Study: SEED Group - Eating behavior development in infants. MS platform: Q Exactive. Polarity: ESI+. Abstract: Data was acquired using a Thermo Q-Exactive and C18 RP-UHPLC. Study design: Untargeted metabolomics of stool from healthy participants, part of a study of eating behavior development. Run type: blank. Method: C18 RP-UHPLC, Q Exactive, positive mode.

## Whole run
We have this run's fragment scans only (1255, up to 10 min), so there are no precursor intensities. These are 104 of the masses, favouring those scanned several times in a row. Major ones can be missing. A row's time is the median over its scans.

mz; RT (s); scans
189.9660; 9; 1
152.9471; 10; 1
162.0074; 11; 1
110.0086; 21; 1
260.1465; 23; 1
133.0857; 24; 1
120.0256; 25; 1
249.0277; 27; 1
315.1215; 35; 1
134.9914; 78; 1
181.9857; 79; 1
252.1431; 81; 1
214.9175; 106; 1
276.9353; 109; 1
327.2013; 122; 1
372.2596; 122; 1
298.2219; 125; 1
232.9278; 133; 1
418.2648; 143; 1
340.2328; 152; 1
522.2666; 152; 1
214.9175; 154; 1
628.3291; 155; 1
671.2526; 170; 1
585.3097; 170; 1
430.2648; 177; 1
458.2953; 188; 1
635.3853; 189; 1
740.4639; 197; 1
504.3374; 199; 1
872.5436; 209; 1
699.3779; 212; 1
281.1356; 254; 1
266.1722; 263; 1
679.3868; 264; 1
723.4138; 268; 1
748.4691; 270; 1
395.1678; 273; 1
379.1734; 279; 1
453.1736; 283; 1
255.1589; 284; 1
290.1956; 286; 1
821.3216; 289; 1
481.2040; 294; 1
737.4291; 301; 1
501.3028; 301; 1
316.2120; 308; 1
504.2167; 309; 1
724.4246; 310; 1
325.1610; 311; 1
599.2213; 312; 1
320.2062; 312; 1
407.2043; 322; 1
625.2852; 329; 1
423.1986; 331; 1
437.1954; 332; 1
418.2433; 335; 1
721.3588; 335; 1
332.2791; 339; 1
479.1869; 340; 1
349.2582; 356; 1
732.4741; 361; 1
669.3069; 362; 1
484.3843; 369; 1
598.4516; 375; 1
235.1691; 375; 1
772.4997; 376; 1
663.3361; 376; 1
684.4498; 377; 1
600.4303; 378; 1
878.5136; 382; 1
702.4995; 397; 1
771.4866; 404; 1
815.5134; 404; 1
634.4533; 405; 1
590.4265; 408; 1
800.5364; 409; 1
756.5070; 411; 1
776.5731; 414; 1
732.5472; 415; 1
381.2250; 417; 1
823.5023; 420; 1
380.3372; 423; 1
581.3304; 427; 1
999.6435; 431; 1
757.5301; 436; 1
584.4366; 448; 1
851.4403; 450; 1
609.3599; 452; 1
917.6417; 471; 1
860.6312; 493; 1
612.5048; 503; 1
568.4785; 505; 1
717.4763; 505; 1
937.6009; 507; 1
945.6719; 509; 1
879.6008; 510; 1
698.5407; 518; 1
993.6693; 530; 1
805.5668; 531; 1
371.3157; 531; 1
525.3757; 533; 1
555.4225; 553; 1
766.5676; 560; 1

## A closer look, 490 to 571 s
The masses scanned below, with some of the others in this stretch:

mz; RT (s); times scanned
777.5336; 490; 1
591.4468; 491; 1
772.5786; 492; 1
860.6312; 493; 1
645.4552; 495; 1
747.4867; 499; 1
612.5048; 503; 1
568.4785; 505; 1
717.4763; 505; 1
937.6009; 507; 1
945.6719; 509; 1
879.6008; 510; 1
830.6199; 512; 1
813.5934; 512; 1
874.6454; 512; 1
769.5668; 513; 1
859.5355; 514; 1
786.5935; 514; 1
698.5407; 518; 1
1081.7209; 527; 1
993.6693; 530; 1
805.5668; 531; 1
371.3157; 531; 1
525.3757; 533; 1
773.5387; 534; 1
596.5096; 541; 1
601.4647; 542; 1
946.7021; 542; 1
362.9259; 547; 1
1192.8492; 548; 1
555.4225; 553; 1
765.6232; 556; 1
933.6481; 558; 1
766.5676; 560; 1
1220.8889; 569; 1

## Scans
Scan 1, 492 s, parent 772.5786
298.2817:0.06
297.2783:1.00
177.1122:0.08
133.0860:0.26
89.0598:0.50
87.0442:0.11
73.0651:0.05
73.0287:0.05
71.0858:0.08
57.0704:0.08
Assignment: Ion C39H82NO13+, likely [M+NH4]+ of C39H78O13; structure open. Estimated probability 0.81.
Possible structures for C39H78O13 [M+NH4]+ (probability): CCCCCCCCCCCCCCCCC(=O)OCCOCCOCCOCCOCCOCCOCCOCCOCCOCCOCCO (in silico), p=0.19 | other, p=0.81
Fragment ions: 297.2783 C19H37O2+ | 89.0598 C4H9O2+ | 87.0442 C4H7O2+ | 73.0651 C4H9O+ | 73.0287 C3H5O2+ | 71.0858 C5H11+ | 57.0704 C4H9+

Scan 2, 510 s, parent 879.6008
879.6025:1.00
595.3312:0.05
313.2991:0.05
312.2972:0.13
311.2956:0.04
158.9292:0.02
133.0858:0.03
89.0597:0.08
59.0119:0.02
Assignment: Best ion formula, uncertain: C44H88NaO15+. Another ion of the same compound would help confirm this. Estimated probability 0.72.
Fragment ions: 879.6025 C44H88NaO15+ precursor | 595.3312 C26H52NaO13+ | 311.2956 C20H39O2+ | 89.0597 C4H9O2+ | 59.0119 C2H3O2+

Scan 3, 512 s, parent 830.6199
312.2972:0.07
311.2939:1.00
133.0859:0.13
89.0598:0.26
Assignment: [M+NH4]+ of C42H84O14; a weak lead is CCCCCCCCCCCCCCCCCC(=O)OCCOCCOCCOCCOCCOCCOCCOCCOCCOCCOCCOCCO or something close to it. Estimated probability 0.52. Likely class: Fatty Acyls.
Possible structures for C42H84O14 [M+NH4]+ (probability): CCCCCCCCCCCCCCCCCC(=O)OCCOCCOCCOCCOCCOCCOCCOCCOCCOCCOCCOCCO, p=0.48 | other, p=0.52
Fragment ions: 311.2939 C20H39O2+ | 89.0598 C4H9O2+

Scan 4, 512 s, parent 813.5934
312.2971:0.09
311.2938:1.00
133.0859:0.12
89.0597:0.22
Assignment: Appears at about the same time as scan 3, and together they fit one molecule, C42H84O14, as [M+NH4]+ there and [M+H]+ here. [M+H]+ of C42H84O14; a weak lead is CCCCCCCCCCCCCCCCCC(=O)OCCOCCOCCOCCOCCOCCOCCOCCOCCOCCOCCOCCO or something close to it. Estimated probability 0.68.
Fragment ions: 311.2938 C20H39O2+ | 89.0597 C4H9O2+

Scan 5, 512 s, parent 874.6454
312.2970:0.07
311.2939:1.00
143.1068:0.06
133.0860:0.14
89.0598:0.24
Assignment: Ion C44H92NO15+, likely [M+NH4]+ of C44H88O15; structure open. Estimated probability 0.88.
Possible structures for C44H88O15 [M+NH4]+ (probability): CCCCCCCCCCCCCCCCCC(=O)OCCOCCOCCOCCOCCOCCOCCOCCOCCOCCOCCOCCOCCO (in silico), p=0.22 | other, p=0.78
Fragment ions: 311.2939 C20H39O2+ | 143.1068 C8H15O2+ | 89.0598 C4H9O2+

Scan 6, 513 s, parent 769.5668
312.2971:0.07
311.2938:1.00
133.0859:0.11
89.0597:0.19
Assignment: [M+H]+ of C40H80O13; a weak lead is CCCCCCCCCCCCCCCCCC(=O)OCCOCCOCCOCCOCCOCCOCCOCCOCCOCCOCCO or something close to it. Estimated probability 0.67.
Fragment ions: 311.2938 C20H39O2+ | 89.0597 C4H9O2+

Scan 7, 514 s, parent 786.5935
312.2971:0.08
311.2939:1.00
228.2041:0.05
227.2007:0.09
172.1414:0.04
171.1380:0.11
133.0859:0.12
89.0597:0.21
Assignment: Elutes with scan 6, and the two masses fit one molecule, C40H80O13, as [M+H]+ there and [M+NH4]+ here. [M+NH4]+ of C40H80O13; a weak lead is CCCCCCCCCCCCCCCCCC(=O)OCCOCCOCCOCCOCCOCCOCCOCCOCCOCCOCCO or something close to it. Estimated probability 0.52.
Possible structures for C40H80O13 [M+NH4]+ (probability): CCCCCCCCCCCCCCCCCC(=O)OCCOCCOCCOCCOCCOCCOCCOCCOCCOCCOCCO, p=0.39 | other, p=0.61
Fragment ions: 311.2939 C20H39O2+ | 227.2007 C14H27O2+ | 171.1380 C10H19O2+ | 89.0597 C4H9O2+

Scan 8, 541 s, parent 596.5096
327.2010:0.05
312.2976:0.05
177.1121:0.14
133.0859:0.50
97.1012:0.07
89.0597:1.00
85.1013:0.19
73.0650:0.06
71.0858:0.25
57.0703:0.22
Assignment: [M+NH4]+ of C32H66O8; a weak lead is CCCCCCCCCCCCCCCCCCOCCOCCOCCOCCOCCOCCOCCO or something close to it. Estimated probability 0.51. Likely class: Organooxygen compounds.
Fragment ions: 327.2010 C14H31O8+ | 97.1012 C7H13+ | 85.1013 C6H13+ | 73.0650 C4H9O+ | 71.0858 C5H11+ | 57.0703 C4H9+

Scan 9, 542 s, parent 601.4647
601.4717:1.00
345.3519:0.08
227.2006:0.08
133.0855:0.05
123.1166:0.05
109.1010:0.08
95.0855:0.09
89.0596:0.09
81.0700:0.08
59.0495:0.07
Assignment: Comes out with scan 8, and the two masses fit one molecule, C32H66O8, as [M+NH4]+ there and [M+Na]+ here. Without that clue: Low-mass fragments fit 123.1166 C9H15+, 109.1010 C8H13+, 95.0855 C7H11+, 89.0596 C4H9O2+, 81.0700 C6H9+, 59.0495 C3H7O+. Formula candidates: C34H65O8+, score 0.23. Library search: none.

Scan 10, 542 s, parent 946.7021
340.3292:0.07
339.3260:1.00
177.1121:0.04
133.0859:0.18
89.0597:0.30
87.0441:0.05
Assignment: Low-mass fragments fit 89.0597 C4H9O2+. No confident formula. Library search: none.

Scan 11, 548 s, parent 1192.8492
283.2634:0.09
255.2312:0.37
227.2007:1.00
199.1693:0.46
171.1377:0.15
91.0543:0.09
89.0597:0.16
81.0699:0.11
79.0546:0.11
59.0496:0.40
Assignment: Low-mass fragments fit 91.0543 C7H7+, 89.0597 C4H9O2+, 81.0699 C6H9+, 79.0546 C6H7+, 59.0496 C3H7O+. No confident formula. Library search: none.

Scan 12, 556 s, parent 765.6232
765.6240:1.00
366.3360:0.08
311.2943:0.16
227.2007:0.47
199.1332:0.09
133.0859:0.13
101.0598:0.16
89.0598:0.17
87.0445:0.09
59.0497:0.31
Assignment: Low-mass fragments fit 101.0598 C5H9O2+, 89.0598 C4H9O2+, 87.0445 C4H7O2+, 59.0497 C3H7O+. No confident formula. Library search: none.

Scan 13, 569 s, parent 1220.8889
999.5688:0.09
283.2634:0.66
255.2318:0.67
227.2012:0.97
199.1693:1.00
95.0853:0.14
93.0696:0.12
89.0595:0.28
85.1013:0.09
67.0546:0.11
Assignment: Low-mass fragments fit 95.0853 C7H11+, 93.0696 C7H9+, 89.0595 C4H9O2+, 85.1013 C6H13+, 67.0546 C5H7+. No confident formula. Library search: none.

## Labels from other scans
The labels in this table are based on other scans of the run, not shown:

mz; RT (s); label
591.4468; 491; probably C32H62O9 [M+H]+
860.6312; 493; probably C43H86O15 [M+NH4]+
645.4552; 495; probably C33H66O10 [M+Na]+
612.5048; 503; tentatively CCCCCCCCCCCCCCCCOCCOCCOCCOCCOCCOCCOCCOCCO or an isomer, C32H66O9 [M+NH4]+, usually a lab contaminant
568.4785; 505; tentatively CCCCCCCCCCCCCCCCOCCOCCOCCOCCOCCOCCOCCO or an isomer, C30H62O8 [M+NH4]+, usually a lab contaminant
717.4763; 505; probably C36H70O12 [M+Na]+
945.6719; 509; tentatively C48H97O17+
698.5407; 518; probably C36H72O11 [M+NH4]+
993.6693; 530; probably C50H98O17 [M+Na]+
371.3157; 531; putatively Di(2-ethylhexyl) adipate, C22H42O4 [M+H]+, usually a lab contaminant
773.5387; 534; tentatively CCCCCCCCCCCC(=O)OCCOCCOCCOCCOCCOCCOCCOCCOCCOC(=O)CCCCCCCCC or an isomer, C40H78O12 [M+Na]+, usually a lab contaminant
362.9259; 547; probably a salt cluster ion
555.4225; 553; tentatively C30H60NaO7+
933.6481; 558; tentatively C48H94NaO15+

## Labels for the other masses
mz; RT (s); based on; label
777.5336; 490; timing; probably [M+Na]+ of the molecule that gives 772.5786 (C39H78O13)
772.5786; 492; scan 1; probably C39H78O13 [M+NH4]+
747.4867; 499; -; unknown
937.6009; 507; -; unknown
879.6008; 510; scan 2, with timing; probably [M+Na]+ of the molecule that gives 874.6454 (C44H88O15)
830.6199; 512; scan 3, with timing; probably [M+NH4]+ of the molecule that gives 813.5934 (C42H84O14), usually a lab contaminant
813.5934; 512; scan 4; tentatively CCCCCCCCCCCCCCCCCC(=O)OCCOCCOCCOCCOCCOCCOCCOCCOCCOCCOCCOCCO or an isomer, C42H84O14 [M+H]+, usually a lab contaminant
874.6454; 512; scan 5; probably C44H88O15 [M+NH4]+
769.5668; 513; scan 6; tentatively CCCCCCCCCCCCCCCCCC(=O)OCCOCCOCCOCCOCCOCCOCCOCCOCCOCCOCCO or an isomer, C40H80O13 [M+H]+, usually a lab contaminant
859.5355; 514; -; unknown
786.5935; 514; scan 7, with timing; probably [M+NH4]+ of the molecule that gives 769.5668 (C40H80O13), usually a lab contaminant
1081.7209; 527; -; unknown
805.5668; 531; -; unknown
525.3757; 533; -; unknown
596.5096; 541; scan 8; tentatively CCCCCCCCCCCCCCCCCCOCCOCCOCCOCCOCCOCCOCCO or an isomer, C32H66O8 [M+NH4]+, usually a lab contaminant
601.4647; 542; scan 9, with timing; probably [M+Na]+ of the molecule that gives 596.5096 (tentatively CCCCCCCCCCCCCCCCCCOCCOCCOCCOCCOCCOCCOCCO or an isomer), usually a lab contaminant
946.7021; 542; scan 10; unknown
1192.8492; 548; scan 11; unknown
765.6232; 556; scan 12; unknown
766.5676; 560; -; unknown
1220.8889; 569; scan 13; unknown

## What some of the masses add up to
- At 492 s, 2 masses probably come from one molecule, C39H78O13: 772.5786 [M+NH4]+ and 777.5336 [M+Na]+.
- At 512 s, 2 masses probably come from one molecule, tentatively CCCCCCCCCCCCCCCCCC(=O)OCCOCCOCCOCCOCCOCCOCCOCCOCCOCCOCCOCCO or an isomer (C42H84O14), usually a lab contaminant: 813.5934 [M+H]+ and 830.6199 [M+NH4]+.
- At 512 s, 2 masses probably come from one molecule, C44H88O15: 874.6454 [M+NH4]+ and 879.6008 [M+Na]+.
- At 513 s, 2 masses probably come from one molecule, tentatively CCCCCCCCCCCCCCCCCC(=O)OCCOCCOCCOCCOCCOCCOCCOCCOCCOCCOCCO or an isomer (C40H80O13), usually a lab contaminant: 769.5668 [M+H]+ and 786.5935 [M+NH4]+.
- At 541 s, 2 masses probably come from one molecule, tentatively CCCCCCCCCCCCCCCCCCOCCOCCOCCOCCOCCOCCOCCO or an isomer (C32H66O8), usually a lab contaminant: 596.5096 [M+NH4]+ and 601.4647 [M+Na]+.